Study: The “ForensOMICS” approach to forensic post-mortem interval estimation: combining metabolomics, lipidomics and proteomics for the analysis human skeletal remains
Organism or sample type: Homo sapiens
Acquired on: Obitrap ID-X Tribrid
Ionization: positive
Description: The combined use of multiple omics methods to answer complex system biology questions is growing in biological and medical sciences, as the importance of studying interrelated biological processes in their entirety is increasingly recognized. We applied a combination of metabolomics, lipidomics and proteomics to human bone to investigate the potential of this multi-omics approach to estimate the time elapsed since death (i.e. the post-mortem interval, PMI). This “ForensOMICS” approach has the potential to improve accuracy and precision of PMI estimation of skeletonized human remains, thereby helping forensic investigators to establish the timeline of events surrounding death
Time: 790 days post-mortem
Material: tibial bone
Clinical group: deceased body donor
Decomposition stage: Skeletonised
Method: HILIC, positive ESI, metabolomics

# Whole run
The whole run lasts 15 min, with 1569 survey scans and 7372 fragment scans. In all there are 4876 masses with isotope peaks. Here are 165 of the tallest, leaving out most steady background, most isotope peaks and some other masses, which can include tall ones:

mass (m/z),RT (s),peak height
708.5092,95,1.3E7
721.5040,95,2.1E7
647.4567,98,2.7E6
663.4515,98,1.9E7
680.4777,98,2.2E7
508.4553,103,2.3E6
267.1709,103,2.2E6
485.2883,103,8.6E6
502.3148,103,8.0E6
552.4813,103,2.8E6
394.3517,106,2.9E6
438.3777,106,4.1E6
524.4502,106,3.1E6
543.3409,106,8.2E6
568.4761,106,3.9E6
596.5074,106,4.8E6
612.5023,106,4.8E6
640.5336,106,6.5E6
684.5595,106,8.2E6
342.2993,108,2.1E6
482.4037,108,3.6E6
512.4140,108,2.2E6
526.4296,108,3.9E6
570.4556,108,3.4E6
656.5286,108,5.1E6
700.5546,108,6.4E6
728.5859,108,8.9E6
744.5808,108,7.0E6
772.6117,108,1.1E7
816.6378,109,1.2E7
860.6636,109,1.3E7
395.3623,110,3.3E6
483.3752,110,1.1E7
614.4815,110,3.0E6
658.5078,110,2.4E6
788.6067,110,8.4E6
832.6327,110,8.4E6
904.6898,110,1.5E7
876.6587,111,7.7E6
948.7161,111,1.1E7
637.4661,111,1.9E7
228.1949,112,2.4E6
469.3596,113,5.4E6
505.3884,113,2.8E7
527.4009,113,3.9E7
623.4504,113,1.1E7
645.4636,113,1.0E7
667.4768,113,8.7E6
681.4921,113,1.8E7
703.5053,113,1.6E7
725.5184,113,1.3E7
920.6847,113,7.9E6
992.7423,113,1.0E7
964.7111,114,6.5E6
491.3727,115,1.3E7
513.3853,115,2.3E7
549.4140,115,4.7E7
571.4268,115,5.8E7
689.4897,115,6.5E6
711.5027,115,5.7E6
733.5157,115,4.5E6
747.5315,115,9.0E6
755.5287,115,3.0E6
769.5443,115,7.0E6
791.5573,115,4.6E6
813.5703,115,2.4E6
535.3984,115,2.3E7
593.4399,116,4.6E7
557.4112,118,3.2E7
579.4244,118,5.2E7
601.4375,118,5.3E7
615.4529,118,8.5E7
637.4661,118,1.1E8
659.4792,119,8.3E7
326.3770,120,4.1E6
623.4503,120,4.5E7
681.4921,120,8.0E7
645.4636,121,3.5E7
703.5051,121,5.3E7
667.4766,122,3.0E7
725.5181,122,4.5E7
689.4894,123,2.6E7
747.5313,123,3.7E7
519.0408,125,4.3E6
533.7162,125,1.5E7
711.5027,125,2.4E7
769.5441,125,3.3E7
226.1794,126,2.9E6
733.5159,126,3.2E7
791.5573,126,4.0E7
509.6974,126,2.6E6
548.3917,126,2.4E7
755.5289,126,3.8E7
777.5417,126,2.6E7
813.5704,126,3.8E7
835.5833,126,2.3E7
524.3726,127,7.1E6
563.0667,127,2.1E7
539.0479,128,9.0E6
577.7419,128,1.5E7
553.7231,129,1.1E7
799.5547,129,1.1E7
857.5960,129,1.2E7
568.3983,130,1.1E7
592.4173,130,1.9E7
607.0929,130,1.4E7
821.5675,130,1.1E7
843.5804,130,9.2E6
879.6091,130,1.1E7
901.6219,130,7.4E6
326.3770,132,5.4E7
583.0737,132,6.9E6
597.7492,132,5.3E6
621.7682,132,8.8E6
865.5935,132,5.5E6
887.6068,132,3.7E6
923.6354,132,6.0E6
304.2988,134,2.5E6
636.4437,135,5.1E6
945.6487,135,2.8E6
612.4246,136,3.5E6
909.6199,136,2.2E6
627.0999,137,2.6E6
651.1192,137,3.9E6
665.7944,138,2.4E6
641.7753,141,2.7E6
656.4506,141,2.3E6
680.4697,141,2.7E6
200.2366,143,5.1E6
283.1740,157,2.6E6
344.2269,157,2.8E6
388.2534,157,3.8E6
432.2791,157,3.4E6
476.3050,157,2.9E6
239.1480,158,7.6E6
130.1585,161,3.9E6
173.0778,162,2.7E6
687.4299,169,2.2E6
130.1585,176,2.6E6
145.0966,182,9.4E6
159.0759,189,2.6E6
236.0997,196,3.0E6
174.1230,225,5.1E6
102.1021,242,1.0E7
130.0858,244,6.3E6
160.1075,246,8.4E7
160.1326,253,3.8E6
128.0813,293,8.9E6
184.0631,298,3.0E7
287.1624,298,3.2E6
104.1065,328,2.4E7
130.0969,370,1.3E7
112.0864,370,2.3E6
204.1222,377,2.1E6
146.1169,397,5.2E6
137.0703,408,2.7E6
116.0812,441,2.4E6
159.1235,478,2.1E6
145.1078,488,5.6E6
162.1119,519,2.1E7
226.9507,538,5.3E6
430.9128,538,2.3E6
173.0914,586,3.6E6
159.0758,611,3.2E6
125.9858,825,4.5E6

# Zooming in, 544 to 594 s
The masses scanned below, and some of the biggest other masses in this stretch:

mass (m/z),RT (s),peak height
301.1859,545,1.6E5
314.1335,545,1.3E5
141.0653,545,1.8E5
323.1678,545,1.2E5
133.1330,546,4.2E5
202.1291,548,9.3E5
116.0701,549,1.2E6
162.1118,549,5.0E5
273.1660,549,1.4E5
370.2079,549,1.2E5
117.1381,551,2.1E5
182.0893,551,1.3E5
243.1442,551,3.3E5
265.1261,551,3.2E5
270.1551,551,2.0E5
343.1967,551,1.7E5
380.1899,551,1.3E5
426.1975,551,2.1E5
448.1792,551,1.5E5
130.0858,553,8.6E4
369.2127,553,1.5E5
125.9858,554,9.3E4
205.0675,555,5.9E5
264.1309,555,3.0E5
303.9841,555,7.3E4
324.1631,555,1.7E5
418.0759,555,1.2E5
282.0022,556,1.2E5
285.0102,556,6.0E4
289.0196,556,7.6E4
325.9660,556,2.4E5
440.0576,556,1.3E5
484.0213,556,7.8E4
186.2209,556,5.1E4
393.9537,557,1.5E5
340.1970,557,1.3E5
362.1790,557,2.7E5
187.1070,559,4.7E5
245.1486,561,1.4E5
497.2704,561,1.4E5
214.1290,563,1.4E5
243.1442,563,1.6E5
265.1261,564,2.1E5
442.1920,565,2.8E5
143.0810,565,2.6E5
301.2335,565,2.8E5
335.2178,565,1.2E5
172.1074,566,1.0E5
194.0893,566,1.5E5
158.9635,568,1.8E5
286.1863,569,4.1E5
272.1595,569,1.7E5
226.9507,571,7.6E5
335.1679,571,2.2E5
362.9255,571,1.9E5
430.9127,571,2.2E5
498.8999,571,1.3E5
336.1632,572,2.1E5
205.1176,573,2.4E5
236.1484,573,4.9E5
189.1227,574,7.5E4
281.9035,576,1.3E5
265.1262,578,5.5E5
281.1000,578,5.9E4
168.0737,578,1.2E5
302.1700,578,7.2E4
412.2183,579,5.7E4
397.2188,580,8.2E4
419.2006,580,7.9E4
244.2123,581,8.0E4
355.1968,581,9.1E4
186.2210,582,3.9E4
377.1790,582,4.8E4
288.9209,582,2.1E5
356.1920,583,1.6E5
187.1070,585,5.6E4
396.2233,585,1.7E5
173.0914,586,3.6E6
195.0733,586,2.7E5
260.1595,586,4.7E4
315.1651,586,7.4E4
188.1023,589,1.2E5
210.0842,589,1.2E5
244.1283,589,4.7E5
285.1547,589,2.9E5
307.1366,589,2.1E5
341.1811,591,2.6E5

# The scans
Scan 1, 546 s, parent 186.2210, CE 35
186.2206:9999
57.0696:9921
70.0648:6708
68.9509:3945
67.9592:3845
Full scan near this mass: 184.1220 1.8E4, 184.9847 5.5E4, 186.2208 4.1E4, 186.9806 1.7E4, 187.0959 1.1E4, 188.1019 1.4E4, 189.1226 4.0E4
Composition C12H28N+; not identified further.

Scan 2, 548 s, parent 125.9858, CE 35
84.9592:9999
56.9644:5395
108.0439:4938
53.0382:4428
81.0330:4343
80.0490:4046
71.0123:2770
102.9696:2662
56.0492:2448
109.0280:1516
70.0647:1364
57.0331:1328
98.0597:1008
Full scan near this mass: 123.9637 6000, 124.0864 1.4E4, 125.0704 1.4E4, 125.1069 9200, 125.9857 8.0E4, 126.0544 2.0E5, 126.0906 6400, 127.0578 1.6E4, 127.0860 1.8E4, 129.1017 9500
Not annotated. The spectrum may be mixed.

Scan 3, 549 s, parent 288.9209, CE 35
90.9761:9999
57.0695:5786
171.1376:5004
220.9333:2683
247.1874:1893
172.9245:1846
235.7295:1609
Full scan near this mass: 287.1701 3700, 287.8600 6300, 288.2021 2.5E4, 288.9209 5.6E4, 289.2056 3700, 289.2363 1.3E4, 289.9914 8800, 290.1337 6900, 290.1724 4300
Not annotated.

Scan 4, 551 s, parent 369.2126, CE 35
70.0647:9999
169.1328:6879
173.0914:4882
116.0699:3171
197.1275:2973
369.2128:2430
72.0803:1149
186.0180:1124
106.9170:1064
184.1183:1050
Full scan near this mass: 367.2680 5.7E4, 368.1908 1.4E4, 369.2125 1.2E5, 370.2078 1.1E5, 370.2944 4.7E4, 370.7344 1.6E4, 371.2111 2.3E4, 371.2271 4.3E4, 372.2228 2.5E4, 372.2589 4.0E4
[M+H]+ of C17H28N4O5; probably Pro-Val-Gly-Pro, CC(C)C(NC(=O)C1CCCN1)C(=O)NCC(=O)N1CCCC1C(=O)O or a near isomer. (p = 0.71).
Peak assignments: 70.0647: C4H8N+; 72.0803: C4H10N+; 116.0699: C5H10NO2+; 169.1328: C9H17N2O+; 173.0914: C7H13N2O3+; 197.1275: C10H17N2O2+; 369.2128: C17H29N4O5+ (precursor)

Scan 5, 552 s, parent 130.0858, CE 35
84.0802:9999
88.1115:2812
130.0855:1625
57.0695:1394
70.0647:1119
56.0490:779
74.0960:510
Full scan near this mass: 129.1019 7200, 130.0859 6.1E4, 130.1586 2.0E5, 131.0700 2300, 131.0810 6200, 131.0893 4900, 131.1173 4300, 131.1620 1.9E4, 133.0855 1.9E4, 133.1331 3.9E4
C6H12NO2+; most likely C6H11NO2 as [M+H]+. No structure assigned. (p = 0.93).
Peak assignments: 56.0490: C3H6N+ (loss of C3H6O2); 57.0695: C4H9+ (loss of C2H3NO2); 70.0647: C4H8N+ (loss of C2H4O2); 74.0960: C4H12N+ (loss of C2O2); 84.0802: C5H10N+ (loss of CH2O2); 130.0855: C6H12NO2+ (precursor)
Chance of each structure for C6H11NO2 [M+H]+: 2-iminohexanoic acid, CCCCC(=N)C(=O)O: 0.04; 2-imino-3-methylpentanoic acid, CCC(C)C(=N)C(=O)O: 0.04; Pipecolic acid, O=C(O)C1CCCCN1: 0.03; something else: 0.89

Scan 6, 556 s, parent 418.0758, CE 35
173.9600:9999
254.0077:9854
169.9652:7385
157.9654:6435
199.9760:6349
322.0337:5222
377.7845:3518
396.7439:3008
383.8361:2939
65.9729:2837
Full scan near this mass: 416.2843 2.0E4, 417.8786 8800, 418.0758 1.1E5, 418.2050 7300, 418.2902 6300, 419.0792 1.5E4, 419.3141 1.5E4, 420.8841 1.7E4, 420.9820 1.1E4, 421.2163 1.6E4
Likely iron adduct ion: FeC12H26O12+. (p = 0.80)

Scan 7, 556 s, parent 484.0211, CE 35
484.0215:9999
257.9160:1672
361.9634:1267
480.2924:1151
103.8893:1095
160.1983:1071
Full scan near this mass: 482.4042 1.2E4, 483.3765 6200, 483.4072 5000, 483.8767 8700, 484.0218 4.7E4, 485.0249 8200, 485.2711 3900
Ion formula probably C9H21NNaO16P2+.

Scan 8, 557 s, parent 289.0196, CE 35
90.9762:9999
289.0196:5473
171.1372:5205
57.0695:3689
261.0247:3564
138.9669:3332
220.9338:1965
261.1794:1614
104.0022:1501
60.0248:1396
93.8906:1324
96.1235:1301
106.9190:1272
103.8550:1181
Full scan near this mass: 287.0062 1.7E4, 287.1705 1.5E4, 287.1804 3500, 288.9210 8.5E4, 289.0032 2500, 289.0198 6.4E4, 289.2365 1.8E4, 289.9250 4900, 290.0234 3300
Neutral losses: CO to 261.0247. The spectrum may be mixed.

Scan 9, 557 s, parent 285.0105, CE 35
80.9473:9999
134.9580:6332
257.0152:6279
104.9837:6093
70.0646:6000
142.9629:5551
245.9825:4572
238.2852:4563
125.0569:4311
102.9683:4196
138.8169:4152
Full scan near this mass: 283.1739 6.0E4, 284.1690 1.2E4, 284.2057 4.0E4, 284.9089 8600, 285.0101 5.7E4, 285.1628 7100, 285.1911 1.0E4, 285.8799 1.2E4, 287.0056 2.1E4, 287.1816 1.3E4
Likely inorganic or metal-containing ion. (p = 0.65)

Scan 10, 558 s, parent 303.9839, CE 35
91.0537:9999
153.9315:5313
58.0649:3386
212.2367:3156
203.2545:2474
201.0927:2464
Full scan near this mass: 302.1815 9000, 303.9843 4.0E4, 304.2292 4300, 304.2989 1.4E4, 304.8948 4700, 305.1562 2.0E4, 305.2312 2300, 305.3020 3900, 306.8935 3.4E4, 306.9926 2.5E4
No confident match or formula.

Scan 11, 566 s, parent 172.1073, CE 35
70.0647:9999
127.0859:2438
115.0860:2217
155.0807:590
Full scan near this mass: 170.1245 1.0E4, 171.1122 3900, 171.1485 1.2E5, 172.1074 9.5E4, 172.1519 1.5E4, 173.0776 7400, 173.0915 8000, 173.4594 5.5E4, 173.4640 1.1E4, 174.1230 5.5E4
Composition C7H14N3O2+; not identified further. (p = 1.00).
Peak assignments: 70.0647: C4H8N+; 115.0860: C5H11N2O+ (loss of C2H3NO); 127.0859: C6H11N2O+ (loss of CH3NO); 155.0807: C7H11N2O2+ (loss of NH3)

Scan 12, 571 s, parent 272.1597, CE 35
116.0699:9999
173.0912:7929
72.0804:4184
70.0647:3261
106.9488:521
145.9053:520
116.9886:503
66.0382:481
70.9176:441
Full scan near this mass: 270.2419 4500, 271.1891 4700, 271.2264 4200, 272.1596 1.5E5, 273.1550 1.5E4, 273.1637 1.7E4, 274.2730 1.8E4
C12H22N3O4+; most likely C12H21N3O4 as [M+H]+. No structure assigned. (p = 0.94).
Peak assignments: 70.0647: C4H8N+; 72.0804: C4H10N+; 116.0699: C5H10NO2+; 173.0912: C7H13N2O3+ (loss of C5H9NO)
Chance of each structure for C12H21N3O4 [M+H]+: Val-Gly-Pro, CC(C)C(N)C(=O)NCC(=O)N1CCCC1C(=O)O: 0.17; Gly-Val-Pro, CC(C)C(NC(=O)CN)C(=O)N1CCCC1C(=O)O: 0.07; something else: 0.76

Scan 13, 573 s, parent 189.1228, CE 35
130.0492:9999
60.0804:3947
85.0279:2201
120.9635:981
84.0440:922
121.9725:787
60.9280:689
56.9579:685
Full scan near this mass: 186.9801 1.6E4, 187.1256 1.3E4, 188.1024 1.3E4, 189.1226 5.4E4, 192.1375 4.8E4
Composition C8H17N2O3+; not identified further. (p = 1.00).
Peak assignments: 60.0804: C3H10N+; 84.0440: C4H6NO+; 85.0279: C4H5O2+; 130.0492: C5H8NO3+ (loss of C3H9N)

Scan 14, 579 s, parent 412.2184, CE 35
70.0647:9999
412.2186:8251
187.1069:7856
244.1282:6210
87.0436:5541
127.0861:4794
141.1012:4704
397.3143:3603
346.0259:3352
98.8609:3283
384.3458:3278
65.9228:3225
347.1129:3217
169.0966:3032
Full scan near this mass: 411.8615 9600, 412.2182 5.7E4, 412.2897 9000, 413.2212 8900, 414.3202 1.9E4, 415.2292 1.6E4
C18H30N5O6+; most likely C18H29N5O6 as [M+H]+. No structure assigned. This scan alone may not settle the call. (p = 0.78).
Peak assignments: 70.0647: C4H8N+; 87.0436: C4H7O2+; 127.0861: C6H11N2O+; 141.1012: C7H13N2O+; 169.0966: C8H13N2O2+; 187.1069: C8H15N2O3+; 244.1282: C10H18N3O4+; 412.2186: C18H30N5O6+ (precursor)
Chance of each structure for C18H29N5O6 [M+H]+: CC(NC(=O)C1CCCN1C(=O)CNC(=O)C(C)NC(=O)C1CCCN1)C(=O)O (in silico): 0.10; something else: 0.90

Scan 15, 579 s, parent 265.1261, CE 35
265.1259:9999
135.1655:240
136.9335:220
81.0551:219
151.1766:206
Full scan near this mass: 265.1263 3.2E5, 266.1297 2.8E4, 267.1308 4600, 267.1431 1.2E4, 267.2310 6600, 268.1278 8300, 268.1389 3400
Ion formula probably C10H18N4NaO3+. This scan alone may not settle the call.

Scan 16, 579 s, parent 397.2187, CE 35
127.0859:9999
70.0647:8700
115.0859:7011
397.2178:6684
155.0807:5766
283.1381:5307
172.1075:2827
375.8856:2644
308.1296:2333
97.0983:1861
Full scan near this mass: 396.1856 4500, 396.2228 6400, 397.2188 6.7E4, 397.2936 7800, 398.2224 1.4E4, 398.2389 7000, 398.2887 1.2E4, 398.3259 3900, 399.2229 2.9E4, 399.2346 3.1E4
C17H29N6O5+; most likely C17H28N6O5 as [M+H]+. No structure assigned. (p = 0.79).
Peak assignments: 70.0647: C4H8N+; 115.0859: C5H11N2O+; 127.0859: C6H11N2O+; 155.0807: C7H11N2O2+; 172.1075: C7H14N3O2+; 283.1381: C12H19N4O4+; 397.2178: C17H29N6O5+ (precursor)
Chance of each structure for C17H28N6O5 [M+H]+: NCC(=O)N1CCCC1C(=O)NC(CCC(N)=O)C(=O)N1CCCC1C(N)=O (in silico): 0.16; CC(NC(=O)C1CCCN1C(=O)CN)C(=O)NCC(=O)N1CCCC1C(N)=O: 0.09; something else: 0.75

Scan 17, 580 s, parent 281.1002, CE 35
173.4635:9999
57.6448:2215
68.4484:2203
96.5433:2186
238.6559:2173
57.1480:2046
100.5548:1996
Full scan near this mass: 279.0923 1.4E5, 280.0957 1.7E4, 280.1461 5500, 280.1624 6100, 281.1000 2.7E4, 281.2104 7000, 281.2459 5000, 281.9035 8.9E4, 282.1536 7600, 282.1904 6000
Composition C10H18KN4O3+; not identified further. This ion alone may not settle the call. Some main peaks are unassigned, so the spectrum may be mixed.

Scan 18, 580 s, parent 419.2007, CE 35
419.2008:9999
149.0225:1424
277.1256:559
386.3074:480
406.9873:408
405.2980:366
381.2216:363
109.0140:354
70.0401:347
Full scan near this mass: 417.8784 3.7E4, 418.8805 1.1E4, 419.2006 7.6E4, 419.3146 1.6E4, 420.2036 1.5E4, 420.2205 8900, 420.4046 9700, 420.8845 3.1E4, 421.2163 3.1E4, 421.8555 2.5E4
Elutes with scan 16, and together they fit one molecule, C17H28N6O5, as [M+H]+ there and [M+Na]+ here. So this ion is probably C17H28N6NaO5+.
Peak assignments: 149.0225: C8H5O3+; 277.1256: C11H18N4NaO3+; 419.2008: C17H28N6NaO5+ (precursor)

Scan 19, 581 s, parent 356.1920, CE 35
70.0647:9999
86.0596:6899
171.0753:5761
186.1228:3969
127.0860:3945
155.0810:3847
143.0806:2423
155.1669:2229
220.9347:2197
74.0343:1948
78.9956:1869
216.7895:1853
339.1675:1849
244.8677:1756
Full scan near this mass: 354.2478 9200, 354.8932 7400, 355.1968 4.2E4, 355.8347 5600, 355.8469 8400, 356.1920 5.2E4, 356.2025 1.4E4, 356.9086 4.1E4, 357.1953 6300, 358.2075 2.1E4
C15H26N5O5+; most likely C15H25N5O5 as [M+H]+. No structure assigned. (p = 0.94).
Peak assignments: 70.0647: C4H8N+; 86.0596: C4H8NO+; 127.0860: C6H11N2O+; 143.0806: C6H11N2O2+; 155.0810: C7H11N2O2+; 171.0753: C7H11N2O3+; 186.1228: C8H16N3O2+

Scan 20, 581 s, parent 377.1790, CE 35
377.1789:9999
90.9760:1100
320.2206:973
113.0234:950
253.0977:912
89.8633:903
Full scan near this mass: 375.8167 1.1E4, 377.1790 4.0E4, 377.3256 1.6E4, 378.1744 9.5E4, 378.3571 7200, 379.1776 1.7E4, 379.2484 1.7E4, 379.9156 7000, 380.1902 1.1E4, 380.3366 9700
Composition C16H26N4NaO5+; not identified further. This ion alone may not settle the call.

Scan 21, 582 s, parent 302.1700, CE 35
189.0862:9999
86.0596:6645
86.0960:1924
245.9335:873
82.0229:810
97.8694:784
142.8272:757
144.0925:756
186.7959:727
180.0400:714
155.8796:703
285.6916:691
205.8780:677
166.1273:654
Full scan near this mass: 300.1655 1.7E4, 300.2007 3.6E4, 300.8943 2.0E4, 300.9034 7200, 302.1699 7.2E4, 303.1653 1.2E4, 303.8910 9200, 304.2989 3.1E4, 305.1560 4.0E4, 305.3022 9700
C13H24N3O5+; most likely C13H23N3O5 as [M+H]+. No structure assigned. This scan alone may not settle the call. (p = 0.72).
Peak assignments: 86.0596: C4H8NO+; 86.0960: C5H12N+; 189.0862: C7H13N2O4+
Chance of each structure for C13H23N3O5 [M+H]+: CCC(C)C(N)C(=O)N1CC(O)CC1C(=O)NCC(=O)O (in silico): 0.12; something else: 0.88

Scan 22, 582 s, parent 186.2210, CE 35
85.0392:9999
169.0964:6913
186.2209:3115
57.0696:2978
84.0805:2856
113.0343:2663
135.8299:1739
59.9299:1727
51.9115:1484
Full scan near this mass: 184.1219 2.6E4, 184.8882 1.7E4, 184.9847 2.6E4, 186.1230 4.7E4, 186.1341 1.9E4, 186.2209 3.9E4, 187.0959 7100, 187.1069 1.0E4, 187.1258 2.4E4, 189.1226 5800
Composition C12H28N+; not identified further. This scan alone may not settle the call. Some main peaks are unassigned, so the spectrum may be mixed. The spectrum may be mixed.

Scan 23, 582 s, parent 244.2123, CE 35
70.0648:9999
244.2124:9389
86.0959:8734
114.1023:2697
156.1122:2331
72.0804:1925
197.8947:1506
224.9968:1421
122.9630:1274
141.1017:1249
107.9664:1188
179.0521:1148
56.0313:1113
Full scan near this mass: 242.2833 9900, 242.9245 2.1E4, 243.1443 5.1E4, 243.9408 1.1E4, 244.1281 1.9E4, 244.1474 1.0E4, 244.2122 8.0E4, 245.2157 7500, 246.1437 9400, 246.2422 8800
C11H26N5O+; most likely C11H25N5O as [M+H]+. No structure assigned. (p = 0.92).
Peak assignments: 70.0648: C4H8N+; 72.0804: C4H10N+; 86.0959: C5H12N+; 114.1023: C5H12N3+; 141.1017: C7H13N2O+; 156.1122: C7H14N3O+ (loss of C4H12N2); 244.2124: C11H26N5O+ (precursor)
Chance of each structure for C11H25N5O [M+H]+: CC(C)CC(N)C(=O)NCCCCNC(=N)N (in silico): 0.07; CCC(C)C(N)C(=O)NCCCCNC(=N)N (in silico): 0.06; something else: 0.87

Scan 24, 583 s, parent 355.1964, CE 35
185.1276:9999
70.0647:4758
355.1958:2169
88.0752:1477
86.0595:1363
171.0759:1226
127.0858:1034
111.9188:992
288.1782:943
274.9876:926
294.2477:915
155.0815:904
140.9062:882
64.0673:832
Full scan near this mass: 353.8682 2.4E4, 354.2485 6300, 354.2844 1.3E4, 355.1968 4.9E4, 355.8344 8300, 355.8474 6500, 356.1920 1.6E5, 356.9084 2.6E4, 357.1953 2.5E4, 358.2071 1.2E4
C16H27N4O5+; most likely C16H26N4O5 as [M+H]+. No structure assigned. (p = 0.92). Likely class: Carboxylic acids and derivatives.
Peak assignments: 70.0647: C4H8N+; 86.0595: C4H8NO+; 88.0752: C4H10NO+; 127.0858: C6H11N2O+; 155.0815: C7H11N2O2+; 171.0759: C7H11N2O3+; 185.1276: C9H17N2O2+; 288.1782: C14H26NO5+ (loss of C2HN3); 355.1958: C16H27N4O5+ (precursor)
Chance of each structure for C16H26N4O5 [M+H]+: O=C(NCC(=O)N1CCCC1C(=O)N1CCOCC1)C1CC(O)CN1 (in silico): 0.13; something else: 0.87

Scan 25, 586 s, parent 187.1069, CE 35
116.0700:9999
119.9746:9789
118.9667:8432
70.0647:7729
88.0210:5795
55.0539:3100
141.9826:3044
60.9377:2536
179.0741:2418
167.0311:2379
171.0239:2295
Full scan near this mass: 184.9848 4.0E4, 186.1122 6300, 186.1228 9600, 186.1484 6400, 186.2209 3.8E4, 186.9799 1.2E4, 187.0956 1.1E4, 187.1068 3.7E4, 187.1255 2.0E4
C8H15N2O3+; most likely C8H14N2O3 as [M+H]+. No structure assigned. Some main peaks are unassigned, so the spectrum may be mixed. The spectrum may be mixed.

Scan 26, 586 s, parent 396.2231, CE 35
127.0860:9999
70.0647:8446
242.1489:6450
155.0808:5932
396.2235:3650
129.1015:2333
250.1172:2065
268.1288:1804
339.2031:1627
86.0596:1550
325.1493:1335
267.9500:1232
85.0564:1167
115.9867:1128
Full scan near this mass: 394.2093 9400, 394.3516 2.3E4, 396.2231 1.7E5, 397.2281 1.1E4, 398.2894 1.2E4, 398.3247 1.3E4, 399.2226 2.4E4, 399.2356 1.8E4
C18H30N5O5+; most likely C18H29N5O5 as [M+H]+. No structure assigned. (p = 0.93).
Peak assignments: 70.0647: C4H8N+; 86.0596: C4H8NO+; 127.0860: C6H11N2O+; 129.1015: C6H13N2O+; 155.0808: C7H11N2O2+; 242.1489: C11H20N3O3+; 250.1172: C12H16N3O3+; 268.1288: C14H20O5+•; 325.1493: C14H21N4O5+ (loss of C4H9N); 396.2235: C18H30N5O5+ (precursor)
Chance of each structure for C18H29N5O5 [M+H]+: NCC(=O)N1CCCC1C(=O)N1CC(O)CC1C(=O)NCC(=O)N1CCCC1 (in silico): 0.15; something else: 0.85

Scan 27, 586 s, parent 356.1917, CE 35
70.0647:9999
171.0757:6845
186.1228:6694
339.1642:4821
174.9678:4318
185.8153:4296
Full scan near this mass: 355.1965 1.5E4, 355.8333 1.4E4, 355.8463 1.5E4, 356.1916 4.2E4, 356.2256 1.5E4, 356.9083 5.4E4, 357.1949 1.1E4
Ion formula probably C15H26N5O5+. (p = 0.73) The spectrum may be mixed.
Peak assignments: 70.0647: C4H8N+; 171.0757: C7H11N2O3+; 186.1228: C8H16N3O2+; 339.1642: C15H23N4O5+ (loss of NH3)

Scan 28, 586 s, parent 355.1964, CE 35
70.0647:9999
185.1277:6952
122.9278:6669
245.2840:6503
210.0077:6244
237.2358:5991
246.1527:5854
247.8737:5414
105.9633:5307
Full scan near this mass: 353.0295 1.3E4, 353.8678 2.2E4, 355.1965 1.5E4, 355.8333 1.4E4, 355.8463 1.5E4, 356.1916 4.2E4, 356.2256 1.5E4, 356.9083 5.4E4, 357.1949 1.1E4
Composition C16H27N4O5+; not identified further. This scan alone may not settle the call. Some main peaks are unassigned, so the spectrum may be mixed. The spectrum may be mixed.

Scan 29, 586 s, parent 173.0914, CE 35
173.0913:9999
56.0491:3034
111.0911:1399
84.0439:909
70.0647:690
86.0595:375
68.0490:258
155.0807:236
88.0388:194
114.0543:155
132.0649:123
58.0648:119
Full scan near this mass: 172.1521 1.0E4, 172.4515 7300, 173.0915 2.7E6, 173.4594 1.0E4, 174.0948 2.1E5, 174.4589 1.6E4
Composition C7H13N2O3+; not identified further. May be an in-source fragment. (p = 1.00).
Peak assignments: 56.0491: C3H6N+; 68.0490: C4H6N+; 70.0647: C4H8N+; 84.0439: C4H6NO+ (loss of C3H7NO2); 86.0595: C4H8NO+ (loss of C3H5NO2); 88.0388: C3H6NO2+ (loss of C4H7NO); 111.0911: C6H11N2+ (loss of CH2O3); 114.0543: C5H8NO2+ (loss of C2H5NO); 132.0649: C5H10NO3+ (loss of C2H3N); 155.0807: C7H11N2O2+ (loss of H2O); 173.0913: C7H13N2O3+ (precursor)

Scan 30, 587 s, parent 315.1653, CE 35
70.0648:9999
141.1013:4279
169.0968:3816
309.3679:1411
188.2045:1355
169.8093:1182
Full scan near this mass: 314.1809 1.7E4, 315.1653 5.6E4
C13H23N4O5+; most likely C13H22N4O5 as [M+H]+. No structure assigned. (p = 0.97).
Peak assignments: 70.0648: C4H8N+; 141.1013: C7H13N2O+; 169.0968: C8H13N2O2+

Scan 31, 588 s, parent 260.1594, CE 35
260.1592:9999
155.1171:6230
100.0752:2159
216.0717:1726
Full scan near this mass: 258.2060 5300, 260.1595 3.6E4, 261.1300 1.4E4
Ion formula probably C11H22N3O4+. (p = 0.51).
Peak assignments: 100.0752: C5H10NO+; 155.1171: C8H15N2O+; 260.1592: C11H22N3O4+ (precursor)

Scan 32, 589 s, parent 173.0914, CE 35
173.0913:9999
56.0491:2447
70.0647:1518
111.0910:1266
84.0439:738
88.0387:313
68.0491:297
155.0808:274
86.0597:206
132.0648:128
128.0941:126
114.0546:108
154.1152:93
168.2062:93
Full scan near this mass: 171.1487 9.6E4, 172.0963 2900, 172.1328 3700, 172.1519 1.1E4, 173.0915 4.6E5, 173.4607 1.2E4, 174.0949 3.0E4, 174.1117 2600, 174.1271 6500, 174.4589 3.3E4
Composition C7H13N2O3+; not identified further. May be an in-source fragment. (p = 1.00).
Peak assignments: 56.0491: C3H6N+; 68.0491: C4H6N+; 70.0647: C4H8N+; 84.0439: C4H6NO+ (loss of C3H7NO2); 86.0597: C4H8NO+ (loss of C3H5NO2); 88.0387: C3H6NO2+ (loss of C4H7NO); 111.0910: C6H11N2+ (loss of CH2O3); 114.0546: C5H8NO2+ (loss of C2H5NO); 132.0648: C5H10NO3+ (loss of C2H3N); 155.0808: C7H11N2O2+ (loss of H2O); 173.0913: C7H13N2O3+ (precursor)

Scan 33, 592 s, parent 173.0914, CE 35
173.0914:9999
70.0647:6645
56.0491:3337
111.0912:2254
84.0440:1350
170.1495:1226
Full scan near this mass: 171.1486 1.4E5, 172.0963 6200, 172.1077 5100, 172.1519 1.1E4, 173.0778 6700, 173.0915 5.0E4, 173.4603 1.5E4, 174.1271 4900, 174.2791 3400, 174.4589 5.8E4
Composition C7H13N2O3+; not identified further. May be an in-source fragment. (p = 1.00).
Peak assignments: 56.0491: C3H6N+; 70.0647: C4H8N+; 84.0440: C4H6NO+ (loss of C3H7NO2); 111.0912: C6H11N2+ (loss of CH2O3); 173.0914: C7H13N2O3+ (precursor)

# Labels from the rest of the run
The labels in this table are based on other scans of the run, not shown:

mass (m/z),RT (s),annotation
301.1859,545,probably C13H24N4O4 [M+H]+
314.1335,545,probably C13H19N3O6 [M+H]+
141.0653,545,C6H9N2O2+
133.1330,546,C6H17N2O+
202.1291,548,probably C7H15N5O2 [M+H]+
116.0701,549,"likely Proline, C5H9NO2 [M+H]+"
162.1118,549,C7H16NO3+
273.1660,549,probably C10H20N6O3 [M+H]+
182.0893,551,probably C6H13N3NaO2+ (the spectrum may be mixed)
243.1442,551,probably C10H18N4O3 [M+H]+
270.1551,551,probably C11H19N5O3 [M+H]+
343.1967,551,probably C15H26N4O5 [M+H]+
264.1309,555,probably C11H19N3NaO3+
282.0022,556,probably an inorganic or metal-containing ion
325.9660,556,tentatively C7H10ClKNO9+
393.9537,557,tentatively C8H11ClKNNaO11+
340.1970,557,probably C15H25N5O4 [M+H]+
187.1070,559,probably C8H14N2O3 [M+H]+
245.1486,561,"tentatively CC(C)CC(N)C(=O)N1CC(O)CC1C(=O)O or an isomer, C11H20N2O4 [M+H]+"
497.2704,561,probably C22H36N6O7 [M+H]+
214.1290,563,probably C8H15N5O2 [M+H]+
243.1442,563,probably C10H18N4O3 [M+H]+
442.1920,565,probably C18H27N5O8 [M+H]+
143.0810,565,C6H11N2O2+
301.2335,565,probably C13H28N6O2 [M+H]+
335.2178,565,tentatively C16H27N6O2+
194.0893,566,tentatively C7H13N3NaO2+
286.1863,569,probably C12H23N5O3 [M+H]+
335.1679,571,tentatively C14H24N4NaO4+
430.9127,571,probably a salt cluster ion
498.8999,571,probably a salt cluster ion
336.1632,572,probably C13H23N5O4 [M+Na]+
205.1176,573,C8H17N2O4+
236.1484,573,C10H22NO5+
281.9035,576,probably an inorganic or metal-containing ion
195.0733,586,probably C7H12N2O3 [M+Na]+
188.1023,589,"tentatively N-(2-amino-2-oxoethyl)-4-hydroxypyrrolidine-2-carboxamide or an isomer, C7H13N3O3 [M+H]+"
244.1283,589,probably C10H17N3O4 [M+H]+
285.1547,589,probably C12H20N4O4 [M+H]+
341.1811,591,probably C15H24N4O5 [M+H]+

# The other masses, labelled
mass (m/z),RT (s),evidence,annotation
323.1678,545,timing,probably [M+Na]+ of the molecule that gives 301.1859 (C13H24N4O4)
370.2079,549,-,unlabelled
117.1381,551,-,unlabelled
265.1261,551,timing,probably [M+Na]+ of the molecule that gives 243.1442 (C10H18N4O3)
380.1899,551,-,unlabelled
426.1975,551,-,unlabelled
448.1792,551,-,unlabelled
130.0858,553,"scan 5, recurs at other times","probably C6H11NO2 [M+H]+ (perhaps background, or a peak's tail)"
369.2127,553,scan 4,"likely Pro-Val-Gly-Pro or an isomer, C17H28N4O5 [M+H]+"
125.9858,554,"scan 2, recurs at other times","unlabelled (perhaps background, or a peak's tail)"
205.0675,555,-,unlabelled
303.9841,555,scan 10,unlabelled
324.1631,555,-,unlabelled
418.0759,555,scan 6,probably an iron adduct ion
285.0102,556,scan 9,probably an inorganic or metal-containing ion
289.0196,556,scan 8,unlabelled
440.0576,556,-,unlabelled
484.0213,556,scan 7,tentatively C9H21NNaO16P2+
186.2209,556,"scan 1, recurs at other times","probably C12H28N+ (perhaps background, or a peak's tail)"
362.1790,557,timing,probably [M+Na]+ of the molecule that gives 340.1970 (C15H25N5O4)
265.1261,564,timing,probably [M+Na]+ of the molecule that gives 243.1442 (C10H18N4O3)
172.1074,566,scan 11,C7H14N3O2+
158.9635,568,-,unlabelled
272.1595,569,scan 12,probably C12H21N3O4 [M+H]+
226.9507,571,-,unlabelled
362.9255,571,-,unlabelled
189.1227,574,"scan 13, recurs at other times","C8H17N2O3+ (perhaps background, or a peak's tail)"
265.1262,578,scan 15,tentatively C10H18N4NaO3+
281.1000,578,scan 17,probably C10H18KN4O3+ (the spectrum may be mixed)
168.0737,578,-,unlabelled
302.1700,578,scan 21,probably C13H23N3O5 [M+H]+
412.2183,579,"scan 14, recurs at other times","probably C18H29N5O6 [M+H]+ (perhaps background, or a peak's tail)"
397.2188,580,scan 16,probably C17H28N6O5 [M+H]+
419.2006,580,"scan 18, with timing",probably [M+Na]+ of the molecule that gives 397.2188 (C17H28N6O5)
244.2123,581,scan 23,probably C11H25N5O [M+H]+
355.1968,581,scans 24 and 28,probably C16H26N4O5 [M+H]+
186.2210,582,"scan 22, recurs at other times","probably C12H28N+ (the spectrum may be mixed) (perhaps background, or a peak's tail)"
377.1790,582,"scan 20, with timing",probably [M+Na]+ of the molecule that gives 355.1968 (C16H26N4O5)
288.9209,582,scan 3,unlabelled
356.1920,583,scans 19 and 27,probably C15H25N5O5 [M+H]+
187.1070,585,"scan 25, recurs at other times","probably C8H14N2O3 [M+H]+ (the spectrum may be mixed) (perhaps background, or a peak's tail)"
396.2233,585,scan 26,probably C18H29N5O5 [M+H]+
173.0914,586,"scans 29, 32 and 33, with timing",probably [M+H]+ of the molecule that gives 195.0733 (C7H12N2O3)
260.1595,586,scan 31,tentatively C11H22N3O4+
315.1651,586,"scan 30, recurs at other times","probably C13H22N4O5 [M+H]+ (perhaps background, or a peak's tail)"
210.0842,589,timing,probably [M+Na]+ of the molecule that gives 188.1023 (C7H13N3O3)
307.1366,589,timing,probably [M+Na]+ of the molecule that gives 285.1547 (C12H20N4O4)

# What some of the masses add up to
- At 545 s, 2 masses probably come from one molecule, C13H24N4O4: 301.1859 [M+H]+ and 323.1678 [M+Na]+.
- At 551 s, 2 masses probably come from one molecule, C10H18N4O3: 243.1442 [M+H]+ and 265.1261 [M+Na]+.
- At 557 s, 2 masses probably come from one molecule, C15H25N5O4: 340.1970 [M+H]+ and 362.1790 [M+Na]+.
- At 563 s, 2 masses probably come from one molecule, C10H18N4O3: 243.1442 [M+H]+ and 265.1261 [M+Na]+.
- At 580 s, 2 masses probably come from one molecule, C17H28N6O5: 397.2188 [M+H]+ and 419.2006 [M+Na]+.
- At 581 s, 2 masses probably come from one molecule, C16H26N4O5: 355.1968 [M+H]+ and 377.1790 [M+Na]+.
- At 586 s, 2 masses probably come from one molecule, C7H12N2O3: 195.0733 [M+Na]+ and 173.0914 [M+H]+.
- At 589 s, 2 masses probably come from one molecule, tentatively N-(2-amino-2-oxoethyl)-4-hydroxypyrrolidine-2-carboxamide or an isomer (C7H13N3O3): 188.1023 [M+H]+ and 210.0842 [M+Na]+.
- At 589 s, 2 masses probably come from one molecule, C12H20N4O4: 285.1547 [M+H]+ and 307.1366 [M+Na]+.